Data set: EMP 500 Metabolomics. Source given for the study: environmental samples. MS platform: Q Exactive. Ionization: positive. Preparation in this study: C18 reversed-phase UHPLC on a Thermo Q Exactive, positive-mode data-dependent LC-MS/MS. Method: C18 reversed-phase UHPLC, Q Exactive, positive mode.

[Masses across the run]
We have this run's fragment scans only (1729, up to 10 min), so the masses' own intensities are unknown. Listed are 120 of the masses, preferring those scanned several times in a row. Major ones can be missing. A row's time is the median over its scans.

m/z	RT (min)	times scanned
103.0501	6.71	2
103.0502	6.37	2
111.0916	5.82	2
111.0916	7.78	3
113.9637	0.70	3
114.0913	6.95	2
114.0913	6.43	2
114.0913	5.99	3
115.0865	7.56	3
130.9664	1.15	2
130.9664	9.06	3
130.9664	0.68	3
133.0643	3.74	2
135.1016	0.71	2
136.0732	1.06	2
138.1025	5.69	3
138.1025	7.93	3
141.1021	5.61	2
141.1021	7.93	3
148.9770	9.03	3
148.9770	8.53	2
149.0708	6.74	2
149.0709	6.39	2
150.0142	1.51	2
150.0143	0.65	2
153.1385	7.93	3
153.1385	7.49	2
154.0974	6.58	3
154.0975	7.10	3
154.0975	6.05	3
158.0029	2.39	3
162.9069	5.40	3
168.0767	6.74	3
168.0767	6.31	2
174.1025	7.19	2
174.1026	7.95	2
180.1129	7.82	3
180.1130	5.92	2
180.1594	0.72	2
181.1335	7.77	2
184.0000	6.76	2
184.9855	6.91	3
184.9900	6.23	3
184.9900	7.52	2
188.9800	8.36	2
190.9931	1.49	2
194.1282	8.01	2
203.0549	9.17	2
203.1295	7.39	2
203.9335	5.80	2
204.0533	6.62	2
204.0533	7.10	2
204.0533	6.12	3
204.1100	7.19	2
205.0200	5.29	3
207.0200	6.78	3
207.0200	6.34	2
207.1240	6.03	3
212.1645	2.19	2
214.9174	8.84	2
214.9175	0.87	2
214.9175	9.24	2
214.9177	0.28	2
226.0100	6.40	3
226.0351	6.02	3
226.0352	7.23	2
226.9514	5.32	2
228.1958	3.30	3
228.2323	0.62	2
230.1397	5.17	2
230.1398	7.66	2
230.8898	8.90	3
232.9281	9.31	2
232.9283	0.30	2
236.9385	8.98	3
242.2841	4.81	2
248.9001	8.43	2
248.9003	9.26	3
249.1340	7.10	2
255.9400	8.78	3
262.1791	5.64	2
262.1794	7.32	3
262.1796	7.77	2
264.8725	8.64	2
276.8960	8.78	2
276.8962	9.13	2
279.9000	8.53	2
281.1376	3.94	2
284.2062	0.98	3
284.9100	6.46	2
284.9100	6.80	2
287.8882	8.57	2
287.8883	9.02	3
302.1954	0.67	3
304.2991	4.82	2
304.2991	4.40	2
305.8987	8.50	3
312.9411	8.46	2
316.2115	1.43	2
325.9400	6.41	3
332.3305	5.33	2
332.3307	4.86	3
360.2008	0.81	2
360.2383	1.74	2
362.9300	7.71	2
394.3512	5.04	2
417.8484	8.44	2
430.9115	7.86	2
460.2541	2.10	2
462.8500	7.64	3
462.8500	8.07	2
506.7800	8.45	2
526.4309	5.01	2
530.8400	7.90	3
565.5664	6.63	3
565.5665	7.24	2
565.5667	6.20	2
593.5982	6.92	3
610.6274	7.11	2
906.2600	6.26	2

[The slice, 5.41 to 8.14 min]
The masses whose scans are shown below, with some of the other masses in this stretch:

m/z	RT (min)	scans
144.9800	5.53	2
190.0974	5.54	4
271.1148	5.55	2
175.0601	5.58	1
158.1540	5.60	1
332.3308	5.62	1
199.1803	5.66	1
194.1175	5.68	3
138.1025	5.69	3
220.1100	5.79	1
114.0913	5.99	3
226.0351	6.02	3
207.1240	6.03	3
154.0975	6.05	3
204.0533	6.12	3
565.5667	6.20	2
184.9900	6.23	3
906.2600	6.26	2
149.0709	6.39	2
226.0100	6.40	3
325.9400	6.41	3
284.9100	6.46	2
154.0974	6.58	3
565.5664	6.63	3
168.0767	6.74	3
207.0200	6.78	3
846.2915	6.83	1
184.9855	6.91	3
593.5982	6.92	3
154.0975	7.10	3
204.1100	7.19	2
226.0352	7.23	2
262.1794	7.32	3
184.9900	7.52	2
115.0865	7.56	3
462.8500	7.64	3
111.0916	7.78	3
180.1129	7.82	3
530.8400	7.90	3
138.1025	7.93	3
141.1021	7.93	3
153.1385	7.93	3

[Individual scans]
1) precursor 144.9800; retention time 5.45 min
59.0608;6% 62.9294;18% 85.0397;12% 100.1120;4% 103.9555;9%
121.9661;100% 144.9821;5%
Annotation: Likely inorganic or metal-containing ion. A better scan would help confirm this. Confidence 0.74.

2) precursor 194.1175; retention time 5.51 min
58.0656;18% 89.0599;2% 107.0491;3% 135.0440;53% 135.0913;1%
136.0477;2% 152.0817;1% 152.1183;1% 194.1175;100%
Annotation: Likely formula C11H16NO2 ([M]+, ion C11H16NO2+). Confidence 0.88.
Annotated peaks:
58.0656: C3H8N+ (C8H8O2 lost)
107.0491: C7H7O+ (C4H9NO lost)
135.0440: C8H7O2+ (C3H9N lost)
194.1175: C11H16NO2+ precursor
Possible structures for C11H16NO2 [M]+ (probability):
(4-carboxyphenyl)methyl-trimethylazanium, C[N+](C)(C)Cc1ccc(C(=O)O)cc1, p=57%
(3-carboxyphenyl)methyl-trimethylazanium, C[N+](C)(C)Cc1cccc(C(=O)O)c1, p=6%
other, p=37%

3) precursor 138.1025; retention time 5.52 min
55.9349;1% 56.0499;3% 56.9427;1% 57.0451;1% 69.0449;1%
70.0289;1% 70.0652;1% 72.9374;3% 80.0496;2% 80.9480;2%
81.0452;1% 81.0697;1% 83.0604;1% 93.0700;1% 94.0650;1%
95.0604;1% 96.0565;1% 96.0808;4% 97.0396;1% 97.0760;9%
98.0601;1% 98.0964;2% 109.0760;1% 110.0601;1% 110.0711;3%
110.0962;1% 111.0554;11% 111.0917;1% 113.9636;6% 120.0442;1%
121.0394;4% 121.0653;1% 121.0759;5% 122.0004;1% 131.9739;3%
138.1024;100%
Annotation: Tentative composition C7H12N3+.

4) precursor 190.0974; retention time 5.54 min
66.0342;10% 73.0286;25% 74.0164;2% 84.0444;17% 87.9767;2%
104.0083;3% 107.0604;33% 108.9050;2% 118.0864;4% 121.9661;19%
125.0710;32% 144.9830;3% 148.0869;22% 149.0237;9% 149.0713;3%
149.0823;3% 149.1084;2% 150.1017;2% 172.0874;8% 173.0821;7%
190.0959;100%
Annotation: Neutral losses: H2O to 172.0874, C2H2O to 148.0869. Small ions: 107.0604 C6H7N2+, 84.0444 C4H6NO+, 66.0342 C4H4N+. No confident formula. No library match.

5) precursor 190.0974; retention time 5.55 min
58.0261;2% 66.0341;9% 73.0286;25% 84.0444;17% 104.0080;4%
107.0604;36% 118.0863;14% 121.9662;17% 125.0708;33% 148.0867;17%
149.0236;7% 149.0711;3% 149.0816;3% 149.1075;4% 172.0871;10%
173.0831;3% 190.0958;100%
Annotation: Neutral losses: H2O to 172.0871, C2H2O to 148.0867. Small ions: 107.0604 C6H7N2+, 84.0444 C4H6NO+, 66.0341 C4H4N+. No confident formula. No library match.

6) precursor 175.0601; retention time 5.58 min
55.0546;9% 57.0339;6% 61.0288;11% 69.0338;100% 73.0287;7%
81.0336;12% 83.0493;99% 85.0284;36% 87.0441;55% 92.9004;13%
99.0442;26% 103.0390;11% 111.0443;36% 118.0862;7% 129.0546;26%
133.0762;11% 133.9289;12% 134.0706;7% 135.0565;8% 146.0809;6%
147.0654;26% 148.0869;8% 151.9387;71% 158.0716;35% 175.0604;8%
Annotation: Likely formula C7H10O5 ([M+H]+, ion C7H11O5+). Confidence 0.72.
Annotated peaks:
55.0546: C4H7+ (C3H4O5 lost)
57.0339: C3H5O+ (C4H6O4 lost)
61.0288: C2H5O2+ (C5H6O3 lost)
69.0338: C4H5O+ (C3H6O4 lost)
73.0287: C3H5O2+ (C4H6O3 lost)
81.0336: C5H5O+ (C2H6O4 lost)
83.0493: C5H7O+ (C2H4O4 lost)
85.0284: C4H5O2+ (C3H6O3 lost)
87.0441: C4H7O2+ (C3H4O3 lost)
99.0442: C5H7O2+ (C2H4O3 lost)
103.0390: C4H7O3+ (C3H4O2 lost)
111.0443: C6H7O2+ (CH2O2 + H2O lost)
129.0546: C6H9O3+ (CH2O2 lost)
147.0654: C6H11O4+ (CO lost)
175.0604: C7H11O5+ precursor
Possible structures (probability):
O=COC1COC2C(O)COC12 as [M+H]+, p=41%
[2-(3,4-dihydroxyoxolan-2-yl)-2-hydroxyethyl] formate, O=COCC(O)C1OCC(O)C1O as [M+H-H2O]+, p=6%
3,5,10,11-tetraoxatricyclo[6.2.1.02,6]undecan-7-ol, OC1C2COC(O2)C2OCOC12 as [M+H]+, p=6%
other, p=47%

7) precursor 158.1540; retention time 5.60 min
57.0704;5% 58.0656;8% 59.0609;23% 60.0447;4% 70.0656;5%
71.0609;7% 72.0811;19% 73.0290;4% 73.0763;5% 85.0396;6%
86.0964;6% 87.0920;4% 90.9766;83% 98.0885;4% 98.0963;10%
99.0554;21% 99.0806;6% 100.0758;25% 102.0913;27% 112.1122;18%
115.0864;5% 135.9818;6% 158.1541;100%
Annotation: The ion is C9H20NO+.

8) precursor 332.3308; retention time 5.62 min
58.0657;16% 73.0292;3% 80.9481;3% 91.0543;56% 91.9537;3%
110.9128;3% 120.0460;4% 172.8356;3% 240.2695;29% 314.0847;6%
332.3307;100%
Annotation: [M]+ of C23H42N; probably Benzyl-dimethyl-tetradecylammonium, CCCCCCCCCCCCCC[N+](C)(C)Cc1ccccc1 or a near isomer. Confidence 0.84. Class: Benzene and substituted derivatives.
Annotated peaks:
58.0657: C3H8N+
91.0543: C7H7+
240.2695: C16H34N+ (C7H8 lost)
332.3307: C23H42N+ precursor

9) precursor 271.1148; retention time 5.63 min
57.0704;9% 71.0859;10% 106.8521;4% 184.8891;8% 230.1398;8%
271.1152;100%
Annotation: Likely inorganic or metal-containing ion. A better scan would help confirm this. Confidence 0.78.

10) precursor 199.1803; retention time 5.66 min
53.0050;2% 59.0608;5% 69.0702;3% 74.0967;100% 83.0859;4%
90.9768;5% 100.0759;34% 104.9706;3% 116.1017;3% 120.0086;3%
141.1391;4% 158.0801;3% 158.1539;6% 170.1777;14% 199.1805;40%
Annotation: Likely formula C11H22N2O ([M+H]+, ion C11H23N2O+). Confidence 0.84.
Annotated peaks:
59.0608: C2H7N2+ (C9H16O lost)
74.0967: C4H12N+ (C7H11NO lost)
100.0759: C5H10NO+ (C6H13N lost)
158.1539: C9H20NO+ (C2H3N lost)
199.1805: C11H23N2O+ precursor
Possible structures for C11H22N2O [M+H]+ (probability):
3-cyclohexyl-1,1-diethylurea, CCN(CC)C(=O)NC1CCCCC1, p=36%
other, p=64%

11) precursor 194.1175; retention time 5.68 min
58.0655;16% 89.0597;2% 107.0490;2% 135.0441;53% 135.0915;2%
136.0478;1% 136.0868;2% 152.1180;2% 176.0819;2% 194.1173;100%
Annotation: Likely formula C11H16NO2 ([M]+, ion C11H16NO2+). Confidence 0.87.
Annotated peaks:
58.0655: C3H8N+ (C8H8O2 lost)
135.0441: C8H7O2+ (C3H9N lost)
194.1173: C11H16NO2+ precursor
Possible structures for C11H16NO2 [M]+ (probability):
(4-carboxyphenyl)methyl-trimethylazanium, C[N+](C)(C)Cc1ccc(C(=O)O)cc1, p=57%
(3-carboxyphenyl)methyl-trimethylazanium, C[N+](C)(C)Cc1cccc(C(=O)O)c1, p=6%
other, p=37%

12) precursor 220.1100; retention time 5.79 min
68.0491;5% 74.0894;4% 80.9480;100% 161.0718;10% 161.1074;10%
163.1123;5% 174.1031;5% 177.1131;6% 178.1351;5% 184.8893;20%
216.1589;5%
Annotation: Tentative composition C11H19KNO+. Another ion of the same compound would help confirm this. Some main peaks are unassigned, so the spectrum may be mixed.

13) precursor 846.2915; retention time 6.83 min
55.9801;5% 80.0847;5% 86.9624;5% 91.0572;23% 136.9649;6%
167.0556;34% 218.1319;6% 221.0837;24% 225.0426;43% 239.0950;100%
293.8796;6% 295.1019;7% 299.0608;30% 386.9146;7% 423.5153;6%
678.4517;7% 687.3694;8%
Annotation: Likely siloxane background ion. Confidence 0.95.

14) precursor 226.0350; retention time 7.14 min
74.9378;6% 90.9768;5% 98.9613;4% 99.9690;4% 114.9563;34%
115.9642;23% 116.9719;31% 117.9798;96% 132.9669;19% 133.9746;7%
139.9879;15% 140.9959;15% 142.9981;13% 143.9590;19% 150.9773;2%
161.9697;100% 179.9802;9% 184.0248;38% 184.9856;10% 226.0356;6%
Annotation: Likely inorganic or metal-containing ion. Confidence 0.80.

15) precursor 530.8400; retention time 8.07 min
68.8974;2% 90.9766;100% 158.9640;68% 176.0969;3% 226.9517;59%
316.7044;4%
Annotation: Reads as salt cluster ion (C5H9O12Cl2Na7K+). Confidence 0.85.

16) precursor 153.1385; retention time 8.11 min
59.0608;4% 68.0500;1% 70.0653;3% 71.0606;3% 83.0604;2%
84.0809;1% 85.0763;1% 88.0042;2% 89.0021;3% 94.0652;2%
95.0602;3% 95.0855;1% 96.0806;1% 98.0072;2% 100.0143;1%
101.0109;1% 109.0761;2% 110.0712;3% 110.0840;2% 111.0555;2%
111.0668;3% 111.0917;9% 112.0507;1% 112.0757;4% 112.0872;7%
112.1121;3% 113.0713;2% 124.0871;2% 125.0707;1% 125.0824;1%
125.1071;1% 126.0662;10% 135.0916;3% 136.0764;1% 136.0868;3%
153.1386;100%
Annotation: Tentative composition C9H17N2+.

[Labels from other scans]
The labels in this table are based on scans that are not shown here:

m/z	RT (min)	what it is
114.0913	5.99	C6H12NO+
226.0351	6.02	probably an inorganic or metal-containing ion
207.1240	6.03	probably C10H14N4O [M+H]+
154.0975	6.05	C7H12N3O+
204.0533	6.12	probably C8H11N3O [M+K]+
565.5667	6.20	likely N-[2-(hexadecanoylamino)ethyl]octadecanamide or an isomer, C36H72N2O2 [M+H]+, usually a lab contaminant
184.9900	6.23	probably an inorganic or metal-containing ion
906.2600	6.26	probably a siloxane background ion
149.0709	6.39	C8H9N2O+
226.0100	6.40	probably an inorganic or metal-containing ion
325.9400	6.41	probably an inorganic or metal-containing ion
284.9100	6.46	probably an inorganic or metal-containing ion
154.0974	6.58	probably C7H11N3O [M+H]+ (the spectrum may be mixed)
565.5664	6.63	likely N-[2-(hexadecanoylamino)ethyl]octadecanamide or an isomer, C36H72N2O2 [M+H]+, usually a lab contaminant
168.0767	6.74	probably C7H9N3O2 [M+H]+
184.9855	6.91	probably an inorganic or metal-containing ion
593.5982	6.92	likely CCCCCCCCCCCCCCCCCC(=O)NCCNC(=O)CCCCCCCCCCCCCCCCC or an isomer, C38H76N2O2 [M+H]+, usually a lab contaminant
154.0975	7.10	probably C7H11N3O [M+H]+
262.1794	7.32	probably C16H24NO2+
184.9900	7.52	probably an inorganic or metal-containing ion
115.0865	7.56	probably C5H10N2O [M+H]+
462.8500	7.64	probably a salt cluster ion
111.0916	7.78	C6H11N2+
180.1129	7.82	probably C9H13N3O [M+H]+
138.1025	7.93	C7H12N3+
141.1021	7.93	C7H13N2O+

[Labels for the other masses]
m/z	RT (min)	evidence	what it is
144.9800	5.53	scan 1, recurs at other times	probably an inorganic or metal-containing ion (perhaps background, or a peak's tail)
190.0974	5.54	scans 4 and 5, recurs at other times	no label (perhaps background, or a peak's tail)
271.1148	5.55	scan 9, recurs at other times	probably an inorganic or metal-containing ion (perhaps background, or a peak's tail)
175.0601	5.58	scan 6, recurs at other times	probably C7H10O5 [M+H]+ (perhaps background, or a peak's tail)
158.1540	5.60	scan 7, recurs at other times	probably C9H20NO+ (perhaps background, or a peak's tail)
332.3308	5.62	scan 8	likely Benzyl-dimethyl-tetradecylammonium or an isomer, C23H42N [M]+, usually a lab contaminant
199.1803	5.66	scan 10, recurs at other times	probably C11H22N2O [M+H]+ (perhaps background, or a peak's tail)
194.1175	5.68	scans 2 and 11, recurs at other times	probably C11H16NO2 [M]+ (perhaps background, or a peak's tail)
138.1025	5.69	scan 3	tentatively C7H12N3+
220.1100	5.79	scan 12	tentatively C11H19KNO+ (the spectrum may be mixed)
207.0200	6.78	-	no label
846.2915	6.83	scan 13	probably a siloxane background ion
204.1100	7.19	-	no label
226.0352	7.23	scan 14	probably an inorganic or metal-containing ion
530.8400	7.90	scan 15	probably a salt cluster ion
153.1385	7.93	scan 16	tentatively C9H17N2+